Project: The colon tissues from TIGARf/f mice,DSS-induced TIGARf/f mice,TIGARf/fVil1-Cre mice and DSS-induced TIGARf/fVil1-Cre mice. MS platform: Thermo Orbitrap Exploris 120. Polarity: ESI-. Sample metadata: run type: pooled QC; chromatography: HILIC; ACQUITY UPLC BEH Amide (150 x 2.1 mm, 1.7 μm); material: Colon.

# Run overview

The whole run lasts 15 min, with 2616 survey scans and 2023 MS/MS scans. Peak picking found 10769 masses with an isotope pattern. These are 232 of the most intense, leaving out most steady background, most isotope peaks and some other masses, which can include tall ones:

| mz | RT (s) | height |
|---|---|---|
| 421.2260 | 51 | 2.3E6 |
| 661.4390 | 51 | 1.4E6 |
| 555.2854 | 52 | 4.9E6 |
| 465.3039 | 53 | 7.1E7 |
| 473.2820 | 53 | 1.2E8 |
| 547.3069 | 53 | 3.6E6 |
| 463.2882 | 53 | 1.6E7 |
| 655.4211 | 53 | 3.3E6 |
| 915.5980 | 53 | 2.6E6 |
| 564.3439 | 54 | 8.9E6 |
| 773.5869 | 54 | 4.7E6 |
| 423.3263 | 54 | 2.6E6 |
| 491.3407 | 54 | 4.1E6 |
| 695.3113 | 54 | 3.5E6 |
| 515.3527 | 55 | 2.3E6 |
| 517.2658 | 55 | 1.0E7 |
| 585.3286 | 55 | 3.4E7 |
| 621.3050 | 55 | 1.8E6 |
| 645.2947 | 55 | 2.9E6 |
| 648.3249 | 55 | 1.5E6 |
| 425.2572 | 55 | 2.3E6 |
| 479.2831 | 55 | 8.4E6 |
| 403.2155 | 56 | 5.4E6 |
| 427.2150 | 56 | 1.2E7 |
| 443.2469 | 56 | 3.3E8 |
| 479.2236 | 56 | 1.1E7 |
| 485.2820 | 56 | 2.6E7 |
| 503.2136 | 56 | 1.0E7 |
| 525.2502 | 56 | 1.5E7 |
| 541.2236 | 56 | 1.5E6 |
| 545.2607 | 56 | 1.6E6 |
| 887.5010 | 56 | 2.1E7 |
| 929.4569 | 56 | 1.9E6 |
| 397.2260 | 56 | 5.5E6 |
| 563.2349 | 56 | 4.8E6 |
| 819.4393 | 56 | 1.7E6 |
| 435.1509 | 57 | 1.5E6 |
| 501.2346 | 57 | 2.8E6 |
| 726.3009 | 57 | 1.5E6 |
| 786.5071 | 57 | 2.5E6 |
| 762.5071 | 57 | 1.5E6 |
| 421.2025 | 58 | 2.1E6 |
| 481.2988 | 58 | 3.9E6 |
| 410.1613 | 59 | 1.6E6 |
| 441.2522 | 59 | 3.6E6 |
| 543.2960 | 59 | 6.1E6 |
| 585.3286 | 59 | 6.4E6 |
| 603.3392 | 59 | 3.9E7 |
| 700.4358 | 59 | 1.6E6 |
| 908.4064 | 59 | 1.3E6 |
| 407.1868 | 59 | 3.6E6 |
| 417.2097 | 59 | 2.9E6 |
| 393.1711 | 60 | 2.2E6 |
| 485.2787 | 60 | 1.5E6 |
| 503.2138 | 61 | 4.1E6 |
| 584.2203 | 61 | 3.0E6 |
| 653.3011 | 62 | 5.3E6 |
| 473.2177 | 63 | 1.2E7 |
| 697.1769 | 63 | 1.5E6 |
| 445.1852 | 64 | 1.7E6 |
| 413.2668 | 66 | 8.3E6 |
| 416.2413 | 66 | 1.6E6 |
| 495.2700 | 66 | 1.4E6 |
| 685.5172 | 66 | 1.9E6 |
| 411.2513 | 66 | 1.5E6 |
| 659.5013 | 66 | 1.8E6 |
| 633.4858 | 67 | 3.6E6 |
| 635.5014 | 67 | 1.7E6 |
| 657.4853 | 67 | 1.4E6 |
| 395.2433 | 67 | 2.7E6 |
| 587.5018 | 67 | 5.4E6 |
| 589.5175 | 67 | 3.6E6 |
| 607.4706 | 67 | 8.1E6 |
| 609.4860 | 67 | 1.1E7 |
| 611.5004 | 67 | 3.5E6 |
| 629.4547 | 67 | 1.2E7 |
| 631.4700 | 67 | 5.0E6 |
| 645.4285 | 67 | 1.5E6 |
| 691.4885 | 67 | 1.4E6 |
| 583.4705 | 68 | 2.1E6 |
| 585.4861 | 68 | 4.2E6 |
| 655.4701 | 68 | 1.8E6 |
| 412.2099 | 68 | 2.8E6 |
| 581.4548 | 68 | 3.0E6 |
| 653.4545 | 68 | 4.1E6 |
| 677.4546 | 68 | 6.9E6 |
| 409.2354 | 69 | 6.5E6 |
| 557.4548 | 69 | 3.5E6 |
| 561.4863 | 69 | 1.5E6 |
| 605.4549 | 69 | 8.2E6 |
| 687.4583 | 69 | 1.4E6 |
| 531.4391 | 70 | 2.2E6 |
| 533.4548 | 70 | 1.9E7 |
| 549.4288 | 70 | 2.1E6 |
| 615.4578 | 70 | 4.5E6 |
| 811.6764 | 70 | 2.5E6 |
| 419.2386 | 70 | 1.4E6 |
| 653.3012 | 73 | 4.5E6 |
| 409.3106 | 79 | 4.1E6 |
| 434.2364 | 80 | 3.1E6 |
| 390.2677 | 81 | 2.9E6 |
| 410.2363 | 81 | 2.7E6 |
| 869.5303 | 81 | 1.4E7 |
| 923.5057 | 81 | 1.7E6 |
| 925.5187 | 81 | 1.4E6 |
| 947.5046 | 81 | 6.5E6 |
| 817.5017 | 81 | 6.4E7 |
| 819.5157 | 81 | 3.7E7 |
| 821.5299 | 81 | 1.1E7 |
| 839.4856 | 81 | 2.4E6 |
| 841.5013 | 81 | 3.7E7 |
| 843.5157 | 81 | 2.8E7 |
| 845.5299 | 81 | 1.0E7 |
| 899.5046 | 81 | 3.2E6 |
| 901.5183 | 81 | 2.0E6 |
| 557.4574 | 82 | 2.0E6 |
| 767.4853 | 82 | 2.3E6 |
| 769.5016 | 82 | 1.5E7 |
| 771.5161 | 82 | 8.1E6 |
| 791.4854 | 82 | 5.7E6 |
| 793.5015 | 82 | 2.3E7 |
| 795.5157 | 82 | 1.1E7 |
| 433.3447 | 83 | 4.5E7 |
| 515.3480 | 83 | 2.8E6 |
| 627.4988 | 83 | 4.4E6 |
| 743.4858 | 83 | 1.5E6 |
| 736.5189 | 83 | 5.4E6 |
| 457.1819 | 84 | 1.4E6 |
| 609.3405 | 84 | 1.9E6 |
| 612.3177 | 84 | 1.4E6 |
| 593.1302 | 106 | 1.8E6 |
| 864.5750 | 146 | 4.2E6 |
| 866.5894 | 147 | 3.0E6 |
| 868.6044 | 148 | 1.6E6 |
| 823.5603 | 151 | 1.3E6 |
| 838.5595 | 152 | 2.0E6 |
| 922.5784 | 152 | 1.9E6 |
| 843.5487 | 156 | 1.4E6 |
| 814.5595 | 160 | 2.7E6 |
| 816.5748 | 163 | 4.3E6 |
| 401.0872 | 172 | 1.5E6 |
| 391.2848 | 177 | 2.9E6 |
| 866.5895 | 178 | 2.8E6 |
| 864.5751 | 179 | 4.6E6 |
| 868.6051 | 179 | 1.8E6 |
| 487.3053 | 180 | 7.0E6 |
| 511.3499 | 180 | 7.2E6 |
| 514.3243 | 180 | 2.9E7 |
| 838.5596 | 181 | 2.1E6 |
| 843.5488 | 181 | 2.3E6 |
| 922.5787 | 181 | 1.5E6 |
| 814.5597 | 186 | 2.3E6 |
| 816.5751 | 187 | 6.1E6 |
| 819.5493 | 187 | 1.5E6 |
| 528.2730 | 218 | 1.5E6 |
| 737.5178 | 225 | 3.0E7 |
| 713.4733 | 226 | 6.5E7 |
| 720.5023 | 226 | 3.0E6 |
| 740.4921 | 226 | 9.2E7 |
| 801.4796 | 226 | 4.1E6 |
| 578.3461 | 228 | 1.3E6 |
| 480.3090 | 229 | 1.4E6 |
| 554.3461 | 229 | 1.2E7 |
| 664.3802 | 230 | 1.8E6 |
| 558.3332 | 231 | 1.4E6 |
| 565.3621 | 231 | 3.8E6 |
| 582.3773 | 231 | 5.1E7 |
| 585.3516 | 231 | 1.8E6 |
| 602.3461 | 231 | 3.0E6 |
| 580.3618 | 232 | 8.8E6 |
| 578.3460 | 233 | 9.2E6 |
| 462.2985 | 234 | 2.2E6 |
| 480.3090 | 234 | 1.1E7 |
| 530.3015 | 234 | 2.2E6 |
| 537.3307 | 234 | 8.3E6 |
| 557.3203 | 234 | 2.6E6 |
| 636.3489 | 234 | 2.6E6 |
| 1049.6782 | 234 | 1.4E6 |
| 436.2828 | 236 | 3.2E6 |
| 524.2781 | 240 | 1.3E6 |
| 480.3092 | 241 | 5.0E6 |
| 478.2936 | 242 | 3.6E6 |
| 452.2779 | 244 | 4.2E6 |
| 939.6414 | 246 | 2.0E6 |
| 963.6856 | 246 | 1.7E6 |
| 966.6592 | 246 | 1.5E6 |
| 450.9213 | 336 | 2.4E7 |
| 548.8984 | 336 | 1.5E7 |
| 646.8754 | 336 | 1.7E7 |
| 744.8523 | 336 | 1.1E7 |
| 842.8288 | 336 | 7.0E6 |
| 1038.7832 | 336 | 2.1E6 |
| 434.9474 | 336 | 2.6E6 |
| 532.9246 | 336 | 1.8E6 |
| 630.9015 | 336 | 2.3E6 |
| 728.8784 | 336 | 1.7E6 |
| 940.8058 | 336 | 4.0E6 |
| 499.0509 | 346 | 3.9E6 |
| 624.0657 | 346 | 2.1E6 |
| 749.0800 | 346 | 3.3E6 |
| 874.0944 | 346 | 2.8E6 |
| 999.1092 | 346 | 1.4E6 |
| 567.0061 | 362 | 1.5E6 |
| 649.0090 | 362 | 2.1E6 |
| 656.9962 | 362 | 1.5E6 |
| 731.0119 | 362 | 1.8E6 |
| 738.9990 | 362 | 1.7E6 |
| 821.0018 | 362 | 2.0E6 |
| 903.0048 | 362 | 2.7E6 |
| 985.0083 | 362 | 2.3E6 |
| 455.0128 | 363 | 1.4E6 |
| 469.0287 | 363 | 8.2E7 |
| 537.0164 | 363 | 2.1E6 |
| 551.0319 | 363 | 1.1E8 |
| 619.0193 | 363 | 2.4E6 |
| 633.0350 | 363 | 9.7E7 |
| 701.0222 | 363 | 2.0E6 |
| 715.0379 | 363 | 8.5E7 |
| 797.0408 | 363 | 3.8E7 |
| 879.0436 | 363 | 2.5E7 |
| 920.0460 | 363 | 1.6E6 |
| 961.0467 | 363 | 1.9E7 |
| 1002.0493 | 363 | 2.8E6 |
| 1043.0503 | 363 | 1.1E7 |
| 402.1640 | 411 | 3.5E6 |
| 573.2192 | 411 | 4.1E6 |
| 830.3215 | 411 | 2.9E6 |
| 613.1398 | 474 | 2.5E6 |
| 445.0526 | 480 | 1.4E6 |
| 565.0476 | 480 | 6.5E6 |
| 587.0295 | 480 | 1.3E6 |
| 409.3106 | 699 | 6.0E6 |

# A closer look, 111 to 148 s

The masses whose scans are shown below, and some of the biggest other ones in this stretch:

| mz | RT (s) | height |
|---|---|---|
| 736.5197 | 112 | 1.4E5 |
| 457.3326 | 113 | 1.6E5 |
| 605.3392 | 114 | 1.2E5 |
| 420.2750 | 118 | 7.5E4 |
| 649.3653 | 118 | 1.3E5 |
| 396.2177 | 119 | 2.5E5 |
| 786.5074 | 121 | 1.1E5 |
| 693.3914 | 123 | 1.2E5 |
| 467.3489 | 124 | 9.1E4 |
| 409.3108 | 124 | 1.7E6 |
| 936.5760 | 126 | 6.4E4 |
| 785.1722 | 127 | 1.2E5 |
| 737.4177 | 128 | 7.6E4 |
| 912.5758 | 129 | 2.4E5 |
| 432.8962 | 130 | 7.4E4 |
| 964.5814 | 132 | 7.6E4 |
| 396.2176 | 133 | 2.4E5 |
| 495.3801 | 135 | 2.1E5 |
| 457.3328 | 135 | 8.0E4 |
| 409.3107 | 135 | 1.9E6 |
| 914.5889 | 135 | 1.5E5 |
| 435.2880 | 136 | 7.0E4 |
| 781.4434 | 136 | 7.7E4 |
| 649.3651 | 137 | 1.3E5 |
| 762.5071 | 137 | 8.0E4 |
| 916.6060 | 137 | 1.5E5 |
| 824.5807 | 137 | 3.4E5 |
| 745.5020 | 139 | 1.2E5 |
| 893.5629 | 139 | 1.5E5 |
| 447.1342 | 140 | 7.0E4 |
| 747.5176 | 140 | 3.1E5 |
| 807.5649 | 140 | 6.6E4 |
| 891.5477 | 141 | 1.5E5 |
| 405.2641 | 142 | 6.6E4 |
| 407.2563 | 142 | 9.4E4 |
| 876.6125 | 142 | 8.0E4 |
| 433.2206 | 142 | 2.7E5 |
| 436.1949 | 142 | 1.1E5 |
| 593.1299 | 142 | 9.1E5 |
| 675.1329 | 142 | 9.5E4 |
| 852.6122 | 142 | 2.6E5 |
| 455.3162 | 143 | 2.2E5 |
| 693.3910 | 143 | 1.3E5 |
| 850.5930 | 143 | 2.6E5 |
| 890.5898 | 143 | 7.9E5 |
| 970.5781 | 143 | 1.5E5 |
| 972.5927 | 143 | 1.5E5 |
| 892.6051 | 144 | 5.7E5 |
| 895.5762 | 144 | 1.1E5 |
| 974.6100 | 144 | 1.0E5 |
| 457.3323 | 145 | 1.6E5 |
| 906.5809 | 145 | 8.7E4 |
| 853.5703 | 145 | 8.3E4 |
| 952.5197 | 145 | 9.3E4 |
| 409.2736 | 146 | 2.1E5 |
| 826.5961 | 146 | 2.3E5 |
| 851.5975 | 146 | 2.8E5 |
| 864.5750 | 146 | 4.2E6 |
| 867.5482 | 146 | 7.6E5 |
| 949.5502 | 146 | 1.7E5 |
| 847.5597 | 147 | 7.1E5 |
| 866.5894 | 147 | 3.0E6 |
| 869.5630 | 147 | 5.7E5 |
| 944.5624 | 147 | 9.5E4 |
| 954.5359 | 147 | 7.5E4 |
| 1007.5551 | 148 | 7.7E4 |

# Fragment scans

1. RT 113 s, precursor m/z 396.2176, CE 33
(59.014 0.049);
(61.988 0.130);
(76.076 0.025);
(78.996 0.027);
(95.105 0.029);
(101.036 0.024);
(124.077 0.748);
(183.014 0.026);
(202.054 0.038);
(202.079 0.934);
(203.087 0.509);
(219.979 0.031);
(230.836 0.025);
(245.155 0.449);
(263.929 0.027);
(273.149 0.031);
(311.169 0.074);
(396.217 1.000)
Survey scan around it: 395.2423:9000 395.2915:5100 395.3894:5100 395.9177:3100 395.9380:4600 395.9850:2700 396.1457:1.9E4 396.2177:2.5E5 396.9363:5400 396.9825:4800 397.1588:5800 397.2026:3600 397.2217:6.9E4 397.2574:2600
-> The ion is best explained as C24H30NO4-.
Peak assignments:
59.014 C2H3O2-
124.077 C7H10NO-
245.155 C16H21O2-
396.217 C24H30NO4- (precursor)

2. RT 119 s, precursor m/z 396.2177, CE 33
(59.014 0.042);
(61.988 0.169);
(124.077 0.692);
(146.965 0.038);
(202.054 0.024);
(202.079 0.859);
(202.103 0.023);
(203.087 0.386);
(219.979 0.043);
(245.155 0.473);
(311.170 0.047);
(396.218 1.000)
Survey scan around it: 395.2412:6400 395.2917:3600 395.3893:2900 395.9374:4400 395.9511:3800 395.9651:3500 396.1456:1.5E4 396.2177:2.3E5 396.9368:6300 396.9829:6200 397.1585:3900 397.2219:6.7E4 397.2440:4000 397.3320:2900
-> Formula only (level 4): ion C24H30NO4-; adduct uncertain.
Peak assignments:
59.014 C2H3O2-
124.077 C7H10NO-
245.155 C16H21O2-
396.218 C24H30NO4- (precursor)

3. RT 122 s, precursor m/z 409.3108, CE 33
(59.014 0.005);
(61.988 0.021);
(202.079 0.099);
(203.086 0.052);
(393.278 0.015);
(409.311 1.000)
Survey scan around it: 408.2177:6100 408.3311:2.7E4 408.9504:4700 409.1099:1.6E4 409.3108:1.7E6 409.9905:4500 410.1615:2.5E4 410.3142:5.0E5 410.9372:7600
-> Best ion formula, uncertain: C28H41O2-.

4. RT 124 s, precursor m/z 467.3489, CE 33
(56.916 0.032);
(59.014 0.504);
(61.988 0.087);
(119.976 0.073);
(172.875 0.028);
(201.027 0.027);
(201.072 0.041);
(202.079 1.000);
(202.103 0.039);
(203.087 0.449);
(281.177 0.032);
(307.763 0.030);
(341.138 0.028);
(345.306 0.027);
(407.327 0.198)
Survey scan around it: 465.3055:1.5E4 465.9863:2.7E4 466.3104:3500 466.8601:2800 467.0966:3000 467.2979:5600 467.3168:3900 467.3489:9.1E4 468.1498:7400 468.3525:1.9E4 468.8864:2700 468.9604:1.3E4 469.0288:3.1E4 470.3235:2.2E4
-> Precursor loses C2H4O2 to 407.327. Low-mass fragments fit 59.014 C2H3O2-.

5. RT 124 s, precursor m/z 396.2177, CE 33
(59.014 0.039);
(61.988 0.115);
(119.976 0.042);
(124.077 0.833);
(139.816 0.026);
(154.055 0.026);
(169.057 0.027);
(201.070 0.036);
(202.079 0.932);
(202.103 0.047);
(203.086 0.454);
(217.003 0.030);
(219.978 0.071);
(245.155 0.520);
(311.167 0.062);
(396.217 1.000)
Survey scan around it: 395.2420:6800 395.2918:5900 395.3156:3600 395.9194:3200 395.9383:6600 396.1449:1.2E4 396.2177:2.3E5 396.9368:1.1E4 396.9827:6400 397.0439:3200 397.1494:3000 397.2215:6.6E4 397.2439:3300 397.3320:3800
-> Precursor ion composition C24H30NO4-; no structure assigned.
Peak assignments:
59.014 C2H3O2-
124.077 C7H10NO-
245.155 C16H21O2-
396.217 C24H30NO4- (precursor)

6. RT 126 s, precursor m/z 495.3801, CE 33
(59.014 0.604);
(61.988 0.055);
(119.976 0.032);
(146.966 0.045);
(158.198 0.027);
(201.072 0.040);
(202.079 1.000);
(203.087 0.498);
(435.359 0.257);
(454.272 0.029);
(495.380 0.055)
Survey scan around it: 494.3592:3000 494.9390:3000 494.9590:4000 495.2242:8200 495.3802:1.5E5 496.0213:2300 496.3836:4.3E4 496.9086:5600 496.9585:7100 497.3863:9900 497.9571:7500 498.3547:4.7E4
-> Precursor loses C2H4O2 to 435.359. Low-mass fragments fit 59.014 C2H3O2-.

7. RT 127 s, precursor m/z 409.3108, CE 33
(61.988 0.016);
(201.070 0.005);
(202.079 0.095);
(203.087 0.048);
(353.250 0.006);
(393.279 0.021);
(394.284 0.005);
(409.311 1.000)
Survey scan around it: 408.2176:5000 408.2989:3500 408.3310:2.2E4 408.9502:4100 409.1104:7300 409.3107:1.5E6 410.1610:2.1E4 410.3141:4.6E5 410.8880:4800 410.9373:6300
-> Best ion formula, uncertain: C28H41O2-.

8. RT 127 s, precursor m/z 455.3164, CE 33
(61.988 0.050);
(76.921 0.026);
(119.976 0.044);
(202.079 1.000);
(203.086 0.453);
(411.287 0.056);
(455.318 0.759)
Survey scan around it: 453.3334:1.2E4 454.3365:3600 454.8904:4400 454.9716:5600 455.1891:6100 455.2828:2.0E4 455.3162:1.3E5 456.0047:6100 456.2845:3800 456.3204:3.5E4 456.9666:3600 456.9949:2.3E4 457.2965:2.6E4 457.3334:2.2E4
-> Best ion formula, uncertain: C29H43O4-. Likely class: Benzene and substituted derivatives. This ion alone may not settle the call.

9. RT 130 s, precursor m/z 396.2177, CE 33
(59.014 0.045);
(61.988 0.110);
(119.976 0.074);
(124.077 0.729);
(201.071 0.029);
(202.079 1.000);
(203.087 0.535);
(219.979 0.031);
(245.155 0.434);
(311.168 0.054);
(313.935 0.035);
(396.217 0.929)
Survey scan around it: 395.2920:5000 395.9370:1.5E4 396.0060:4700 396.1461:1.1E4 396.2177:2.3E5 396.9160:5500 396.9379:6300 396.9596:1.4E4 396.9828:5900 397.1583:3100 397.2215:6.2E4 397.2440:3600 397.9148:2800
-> Precursor ion composition C24H30NO4-; no structure assigned.
Peak assignments:
59.014 C2H3O2-
124.077 C7H10NO-
245.155 C16H21O2-
396.217 C24H30NO4- (precursor)

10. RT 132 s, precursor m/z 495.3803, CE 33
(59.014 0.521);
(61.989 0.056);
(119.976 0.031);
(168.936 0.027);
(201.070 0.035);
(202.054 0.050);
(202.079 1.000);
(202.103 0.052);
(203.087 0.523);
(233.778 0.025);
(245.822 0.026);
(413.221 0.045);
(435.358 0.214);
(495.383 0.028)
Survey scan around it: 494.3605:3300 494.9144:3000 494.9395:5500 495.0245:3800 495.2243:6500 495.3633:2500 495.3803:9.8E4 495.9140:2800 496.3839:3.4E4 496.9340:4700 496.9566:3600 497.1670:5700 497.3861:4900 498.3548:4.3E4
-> Precursor loses C2H4O2 to 435.358. Low-mass fragments fit 59.014 C2H3O2-.

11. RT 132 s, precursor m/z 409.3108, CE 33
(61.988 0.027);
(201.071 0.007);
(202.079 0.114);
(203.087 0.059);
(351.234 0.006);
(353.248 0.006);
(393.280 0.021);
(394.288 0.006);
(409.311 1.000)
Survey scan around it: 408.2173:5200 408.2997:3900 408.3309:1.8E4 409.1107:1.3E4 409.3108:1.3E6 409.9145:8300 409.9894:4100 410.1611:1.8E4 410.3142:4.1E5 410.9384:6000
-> Best ion formula, uncertain: C28H41O2-.

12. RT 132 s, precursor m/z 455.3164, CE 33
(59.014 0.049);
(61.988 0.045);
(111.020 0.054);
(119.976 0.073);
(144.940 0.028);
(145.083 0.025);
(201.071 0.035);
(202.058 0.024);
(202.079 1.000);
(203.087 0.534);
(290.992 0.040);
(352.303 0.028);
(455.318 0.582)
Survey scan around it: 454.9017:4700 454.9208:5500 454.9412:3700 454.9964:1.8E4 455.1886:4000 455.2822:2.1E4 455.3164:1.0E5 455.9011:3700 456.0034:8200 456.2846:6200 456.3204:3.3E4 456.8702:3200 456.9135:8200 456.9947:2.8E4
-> Best ion formula, uncertain: C29H43O4-. Likely class: Benzene and substituted derivatives. This ion alone may not settle the call.
Peak assignments:
59.014 C2H3O2-
455.318 C29H43O4- (precursor)

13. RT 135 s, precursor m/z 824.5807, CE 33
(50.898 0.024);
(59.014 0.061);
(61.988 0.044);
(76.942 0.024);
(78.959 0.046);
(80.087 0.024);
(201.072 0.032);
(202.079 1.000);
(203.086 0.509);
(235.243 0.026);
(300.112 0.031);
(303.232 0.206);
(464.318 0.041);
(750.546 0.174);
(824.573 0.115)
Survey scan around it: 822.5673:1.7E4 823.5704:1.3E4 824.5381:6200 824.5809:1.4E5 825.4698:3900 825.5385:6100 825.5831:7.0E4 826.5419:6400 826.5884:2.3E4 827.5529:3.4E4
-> Probably PC O-36:5, C44H80NO7P, as [M+CH3COO]-.
Peak assignments:
59.014 C2H3O2-
78.959 O3P-
303.232 C20H31O2-
750.546 C43H77NO7P- loss of C3H6O2
824.573 C46H83NO9P- (precursor)

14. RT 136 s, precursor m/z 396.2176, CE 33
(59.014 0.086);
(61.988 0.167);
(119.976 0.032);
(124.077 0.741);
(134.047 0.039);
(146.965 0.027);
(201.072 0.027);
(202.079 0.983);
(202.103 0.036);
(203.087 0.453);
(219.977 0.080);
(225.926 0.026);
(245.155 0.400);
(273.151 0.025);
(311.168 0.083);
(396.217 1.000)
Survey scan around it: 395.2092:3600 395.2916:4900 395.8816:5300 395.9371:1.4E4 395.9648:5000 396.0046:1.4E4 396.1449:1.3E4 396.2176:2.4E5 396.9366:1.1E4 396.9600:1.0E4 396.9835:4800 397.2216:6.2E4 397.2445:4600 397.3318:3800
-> The ion is best explained as C24H30NO4-.
Peak assignments:
59.014 C2H3O2-
124.077 C7H10NO-
245.155 C16H21O2-
396.217 C24H30NO4- (precursor)

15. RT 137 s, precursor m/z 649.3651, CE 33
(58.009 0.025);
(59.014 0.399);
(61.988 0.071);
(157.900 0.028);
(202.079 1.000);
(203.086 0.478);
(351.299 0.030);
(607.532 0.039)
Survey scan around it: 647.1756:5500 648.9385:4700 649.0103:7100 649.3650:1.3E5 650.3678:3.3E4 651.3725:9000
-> Low-mass fragments fit 59.014 C2H3O2-. Formula candidates: C41H49N2O5-, score 0.67. Top candidate: [M-H]- of C41H50N2O5.

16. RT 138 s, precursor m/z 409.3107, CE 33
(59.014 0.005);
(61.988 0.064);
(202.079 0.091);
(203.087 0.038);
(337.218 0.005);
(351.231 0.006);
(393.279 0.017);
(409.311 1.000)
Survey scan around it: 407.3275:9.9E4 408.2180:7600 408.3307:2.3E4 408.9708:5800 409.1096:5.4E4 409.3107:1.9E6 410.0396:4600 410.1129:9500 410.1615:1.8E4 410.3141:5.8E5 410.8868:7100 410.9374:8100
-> Best ion formula, uncertain: C28H41O2-.

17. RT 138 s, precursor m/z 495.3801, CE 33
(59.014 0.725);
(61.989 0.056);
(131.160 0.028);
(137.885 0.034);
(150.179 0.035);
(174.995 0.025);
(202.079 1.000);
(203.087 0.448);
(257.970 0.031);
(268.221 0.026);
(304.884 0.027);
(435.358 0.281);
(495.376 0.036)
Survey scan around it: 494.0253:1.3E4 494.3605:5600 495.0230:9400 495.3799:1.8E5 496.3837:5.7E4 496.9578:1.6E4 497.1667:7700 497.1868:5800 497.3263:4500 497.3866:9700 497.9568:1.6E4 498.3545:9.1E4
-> Precursor loses C2H4O2 to 435.358. Low-mass fragments fit 59.014 C2H3O2-.

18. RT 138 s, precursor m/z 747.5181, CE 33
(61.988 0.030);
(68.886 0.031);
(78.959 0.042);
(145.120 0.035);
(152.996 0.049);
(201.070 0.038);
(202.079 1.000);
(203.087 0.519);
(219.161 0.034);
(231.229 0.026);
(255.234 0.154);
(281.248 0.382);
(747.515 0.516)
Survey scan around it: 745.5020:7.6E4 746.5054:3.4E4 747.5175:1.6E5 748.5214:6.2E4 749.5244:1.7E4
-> [M-H]- of PG 16:0_18:1, C40H77O10P (rule-based lipid annotation).
Peak assignments:
78.959 O3P-
152.996 C3H6O5P-
281.248 C18H33O2-
747.515 C40H76O10P- (precursor)

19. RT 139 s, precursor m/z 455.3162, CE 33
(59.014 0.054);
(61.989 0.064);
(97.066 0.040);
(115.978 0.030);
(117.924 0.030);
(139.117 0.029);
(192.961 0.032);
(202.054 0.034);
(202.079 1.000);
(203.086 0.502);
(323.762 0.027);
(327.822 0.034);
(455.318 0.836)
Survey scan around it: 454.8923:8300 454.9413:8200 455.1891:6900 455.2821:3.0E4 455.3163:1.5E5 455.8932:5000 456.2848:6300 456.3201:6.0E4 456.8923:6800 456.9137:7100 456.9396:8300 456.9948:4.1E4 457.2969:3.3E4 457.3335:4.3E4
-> Best ion formula, uncertain: C29H43O4-. Likely class: Benzene and substituted derivatives. This ion alone may not settle the call.
Peak assignments:
59.014 C2H3O2-
455.318 C29H43O4- (precursor)

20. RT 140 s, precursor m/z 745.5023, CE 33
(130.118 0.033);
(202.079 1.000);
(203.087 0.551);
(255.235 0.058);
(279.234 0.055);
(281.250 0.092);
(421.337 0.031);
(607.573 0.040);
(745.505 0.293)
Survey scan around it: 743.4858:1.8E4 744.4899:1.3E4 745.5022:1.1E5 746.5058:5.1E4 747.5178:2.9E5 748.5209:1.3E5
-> Best ion formula, uncertain: C40H74O10P-.

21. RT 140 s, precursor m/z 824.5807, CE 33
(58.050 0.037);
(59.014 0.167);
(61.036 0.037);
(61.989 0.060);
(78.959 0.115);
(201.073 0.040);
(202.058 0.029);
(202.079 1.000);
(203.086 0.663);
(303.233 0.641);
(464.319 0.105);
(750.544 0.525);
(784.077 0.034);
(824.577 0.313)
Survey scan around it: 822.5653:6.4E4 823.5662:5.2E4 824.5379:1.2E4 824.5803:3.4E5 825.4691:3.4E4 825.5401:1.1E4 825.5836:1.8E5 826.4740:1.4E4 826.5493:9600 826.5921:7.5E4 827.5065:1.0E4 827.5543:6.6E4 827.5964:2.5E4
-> Probably PC O-36:5, C44H80NO7P, as [M+CH3COO]-.
Peak assignments:
59.014 C2H3O2-
78.959 O3P-
303.233 C20H31O2-
750.544 C43H77NO7P- loss of C3H6O2
824.577 C46H83NO9P- (precursor)

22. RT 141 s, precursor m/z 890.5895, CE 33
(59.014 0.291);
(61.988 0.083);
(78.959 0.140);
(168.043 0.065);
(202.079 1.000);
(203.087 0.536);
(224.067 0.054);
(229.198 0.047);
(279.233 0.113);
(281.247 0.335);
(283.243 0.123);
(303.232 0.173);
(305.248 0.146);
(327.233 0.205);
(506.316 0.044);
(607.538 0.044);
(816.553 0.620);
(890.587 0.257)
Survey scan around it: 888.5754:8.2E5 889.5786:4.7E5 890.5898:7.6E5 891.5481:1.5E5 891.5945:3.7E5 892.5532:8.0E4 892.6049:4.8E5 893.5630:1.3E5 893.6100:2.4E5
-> Lipid: PC 40:7 (C48H82NO8P, [M+CH3COO]-).
Peak assignments:
59.014 C2H3O2-
78.959 O3P-
168.043 C4H11NO4P-
279.233 C18H31O2-
283.243 C21H31-
303.232 C20H31O2-
305.248 C20H33O2-
327.233 C22H31O2-
816.553 C47H79NO8P- loss of C3H6O2
890.587 C50H85NO10P- (precursor)

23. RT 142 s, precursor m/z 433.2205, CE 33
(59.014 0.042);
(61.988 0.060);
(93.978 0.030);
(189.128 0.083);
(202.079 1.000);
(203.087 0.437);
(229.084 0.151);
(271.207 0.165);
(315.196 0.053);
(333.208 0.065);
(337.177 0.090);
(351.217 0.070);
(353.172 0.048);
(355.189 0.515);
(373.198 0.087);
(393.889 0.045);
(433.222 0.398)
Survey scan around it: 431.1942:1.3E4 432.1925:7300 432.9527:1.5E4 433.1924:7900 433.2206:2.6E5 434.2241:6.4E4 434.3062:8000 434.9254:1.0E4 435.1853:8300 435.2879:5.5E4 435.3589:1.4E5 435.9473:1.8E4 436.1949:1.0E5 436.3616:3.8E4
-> Unassigned.

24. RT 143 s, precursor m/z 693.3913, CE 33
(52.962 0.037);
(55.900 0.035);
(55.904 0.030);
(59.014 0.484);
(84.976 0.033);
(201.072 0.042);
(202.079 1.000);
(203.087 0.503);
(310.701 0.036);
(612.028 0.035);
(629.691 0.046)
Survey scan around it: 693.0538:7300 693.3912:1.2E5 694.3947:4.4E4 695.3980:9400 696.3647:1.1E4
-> Low-mass fragments fit 59.014 C2H3O2-. Formula candidates: C43H53N2O6-, score 0.19.

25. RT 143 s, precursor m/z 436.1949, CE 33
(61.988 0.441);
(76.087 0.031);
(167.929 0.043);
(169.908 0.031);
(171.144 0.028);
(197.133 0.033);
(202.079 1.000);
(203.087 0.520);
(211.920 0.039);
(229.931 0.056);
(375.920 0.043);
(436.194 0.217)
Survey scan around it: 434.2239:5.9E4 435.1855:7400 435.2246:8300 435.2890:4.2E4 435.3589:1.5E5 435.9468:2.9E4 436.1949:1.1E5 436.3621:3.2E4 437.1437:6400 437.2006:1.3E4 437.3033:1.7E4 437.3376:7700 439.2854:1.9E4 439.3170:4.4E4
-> Formula candidates: C26H30NO3S-, score 0.59.

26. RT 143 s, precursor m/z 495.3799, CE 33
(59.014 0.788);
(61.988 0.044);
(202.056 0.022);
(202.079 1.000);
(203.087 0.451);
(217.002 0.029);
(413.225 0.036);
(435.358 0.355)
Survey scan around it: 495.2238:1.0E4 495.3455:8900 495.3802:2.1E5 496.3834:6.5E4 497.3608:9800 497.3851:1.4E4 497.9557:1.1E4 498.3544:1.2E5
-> Precursor loses C2H4O2 to 435.358. Low-mass fragments fit 59.014 C2H3O2-.

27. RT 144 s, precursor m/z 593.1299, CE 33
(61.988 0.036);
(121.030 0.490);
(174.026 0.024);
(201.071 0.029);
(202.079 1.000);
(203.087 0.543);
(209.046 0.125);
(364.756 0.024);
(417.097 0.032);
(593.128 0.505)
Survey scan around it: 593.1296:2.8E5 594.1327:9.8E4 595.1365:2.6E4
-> Formula C30H26O13 ([M-H]-), rings plus double bonds: 18. No structure assigned.
Peak assignments:
121.030 C7H5O2-
209.046 C10H9O5-
593.128 C30H25O13- (precursor)

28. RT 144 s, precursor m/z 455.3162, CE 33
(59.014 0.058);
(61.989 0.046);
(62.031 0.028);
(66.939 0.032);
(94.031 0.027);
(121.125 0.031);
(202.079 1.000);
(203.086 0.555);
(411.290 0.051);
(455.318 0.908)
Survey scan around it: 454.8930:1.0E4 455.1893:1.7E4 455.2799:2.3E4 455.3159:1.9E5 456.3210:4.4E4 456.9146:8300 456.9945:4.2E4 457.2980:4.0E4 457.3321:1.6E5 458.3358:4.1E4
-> Best ion formula, uncertain: C29H43O4-. Likely class: Benzene and substituted derivatives. This ion alone may not settle the call.
Peak assignments:
59.014 C2H3O2-
411.290 C27H39O3- loss of C2H4O
455.318 C29H43O4- (precursor)

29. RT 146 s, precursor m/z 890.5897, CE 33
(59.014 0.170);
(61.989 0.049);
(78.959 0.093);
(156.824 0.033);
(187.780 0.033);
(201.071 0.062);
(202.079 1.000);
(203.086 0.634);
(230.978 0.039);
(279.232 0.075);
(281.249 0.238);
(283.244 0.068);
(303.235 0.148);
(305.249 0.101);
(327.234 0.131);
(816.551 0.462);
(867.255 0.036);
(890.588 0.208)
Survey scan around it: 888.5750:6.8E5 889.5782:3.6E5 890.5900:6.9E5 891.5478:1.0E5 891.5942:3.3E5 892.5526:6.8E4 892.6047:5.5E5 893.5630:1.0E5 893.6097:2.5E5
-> phosphatidylcholine; PC 40:7; C48H82NO8P; [M+CH3COO]-. Sum composition; the individual chains are not resolved.
Peak assignments:
59.014 C2H3O2-
78.959 O3P-
279.232 C18H31O2-
281.249 C18H33O2-
283.244 C21H31-
305.249 C20H33O2-
890.588 C50H85NO10P- (precursor)

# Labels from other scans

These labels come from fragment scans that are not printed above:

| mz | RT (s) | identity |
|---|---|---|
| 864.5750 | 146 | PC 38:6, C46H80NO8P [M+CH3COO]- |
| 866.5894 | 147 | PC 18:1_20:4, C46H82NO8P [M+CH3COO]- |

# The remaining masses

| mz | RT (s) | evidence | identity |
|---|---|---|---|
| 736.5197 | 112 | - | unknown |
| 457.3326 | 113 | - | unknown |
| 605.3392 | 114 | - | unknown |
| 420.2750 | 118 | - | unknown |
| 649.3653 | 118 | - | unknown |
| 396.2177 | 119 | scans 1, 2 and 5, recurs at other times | C24H30NO4- (perhaps background, or a peak's tail) |
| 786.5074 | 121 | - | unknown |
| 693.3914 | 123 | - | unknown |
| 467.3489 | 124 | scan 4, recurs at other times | unknown (perhaps background, or a peak's tail) |
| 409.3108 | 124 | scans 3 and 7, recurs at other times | tentatively C28H41O2- (perhaps background, or a peak's tail) |
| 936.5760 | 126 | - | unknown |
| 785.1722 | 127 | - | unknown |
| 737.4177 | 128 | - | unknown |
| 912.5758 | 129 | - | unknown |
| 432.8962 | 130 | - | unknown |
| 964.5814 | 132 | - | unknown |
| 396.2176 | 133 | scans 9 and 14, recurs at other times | C24H30NO4- (perhaps background, or a peak's tail) |
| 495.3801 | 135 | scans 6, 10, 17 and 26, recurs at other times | unknown (perhaps background, or a peak's tail) |
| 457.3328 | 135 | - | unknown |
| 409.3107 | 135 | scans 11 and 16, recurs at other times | tentatively C28H41O2- (perhaps background, or a peak's tail) |
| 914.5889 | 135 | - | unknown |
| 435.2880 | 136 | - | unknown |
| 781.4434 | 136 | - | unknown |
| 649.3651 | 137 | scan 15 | unknown |
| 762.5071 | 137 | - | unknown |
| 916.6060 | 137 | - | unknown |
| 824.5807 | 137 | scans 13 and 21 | likely PC O-36:5, C44H80NO7P [M+CH3COO]- |
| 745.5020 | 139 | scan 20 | tentatively C40H74O10P- |
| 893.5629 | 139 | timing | probably [M+NO3]- of the molecule that gives 890.5898 (PC 40:7) |
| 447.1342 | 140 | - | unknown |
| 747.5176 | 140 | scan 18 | PG 16:0_18:1 or its isomer BMP, C40H77O10P [M-H]- |
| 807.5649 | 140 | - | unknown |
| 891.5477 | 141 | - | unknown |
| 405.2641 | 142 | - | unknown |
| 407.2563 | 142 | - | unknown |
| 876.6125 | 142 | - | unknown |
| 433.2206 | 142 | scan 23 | unknown |
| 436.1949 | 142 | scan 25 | unknown |
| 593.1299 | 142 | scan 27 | probably C30H26O13 [M-H]- |
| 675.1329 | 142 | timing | probably [M-H+CH3COONa]- of the molecule that gives 593.1299 (C30H26O13) |
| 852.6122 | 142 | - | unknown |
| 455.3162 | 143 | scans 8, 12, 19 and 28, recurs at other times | tentatively C29H43O4- (perhaps background, or a peak's tail) |
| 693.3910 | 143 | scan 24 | unknown |
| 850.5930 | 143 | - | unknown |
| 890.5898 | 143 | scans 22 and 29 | PC 40:7, C48H82NO8P [M+CH3COO]- |
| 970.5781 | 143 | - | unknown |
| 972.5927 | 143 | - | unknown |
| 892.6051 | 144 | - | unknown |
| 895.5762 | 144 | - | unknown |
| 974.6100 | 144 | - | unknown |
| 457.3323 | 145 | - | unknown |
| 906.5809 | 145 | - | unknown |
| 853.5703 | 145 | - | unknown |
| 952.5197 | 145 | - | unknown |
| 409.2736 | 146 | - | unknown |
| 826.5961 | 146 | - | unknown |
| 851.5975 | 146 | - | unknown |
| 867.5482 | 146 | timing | probably [M+NO3]- of the molecule that gives 864.5750 (PC 38:6) |
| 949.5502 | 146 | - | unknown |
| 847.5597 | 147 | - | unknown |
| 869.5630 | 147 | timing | probably [M+NO3]- of the molecule that gives 866.5894 (PC 18:1_20:4) |
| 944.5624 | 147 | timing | probably [M+CF3COO]- of the molecule that gives 890.5898 (PC 40:7) |
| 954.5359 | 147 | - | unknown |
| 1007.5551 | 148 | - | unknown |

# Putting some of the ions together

- At 142 s, 2 masses probably come from one molecule, C30H26O13: 593.1299 [M-H]- and 675.1329 [M-H+CH3COONa]-.
- At 143 s, 3 masses probably come from one molecule, PC 40:7 (C48H82NO8P): 890.5898 [M+CH3COO]-, 893.5629 [M+NO3]- and 944.5624 [M+CF3COO]-.
- At 146 s, 2 masses probably come from one molecule, PC 38:6 (C46H80NO8P): 864.5750 [M+CH3COO]- and 867.5482 [M+NO3]-.
- At 147 s, 2 masses probably come from one molecule, PC 18:1_20:4 (C46H82NO8P): 866.5894 [M+CH3COO]- and 869.5630 [M+NO3]-.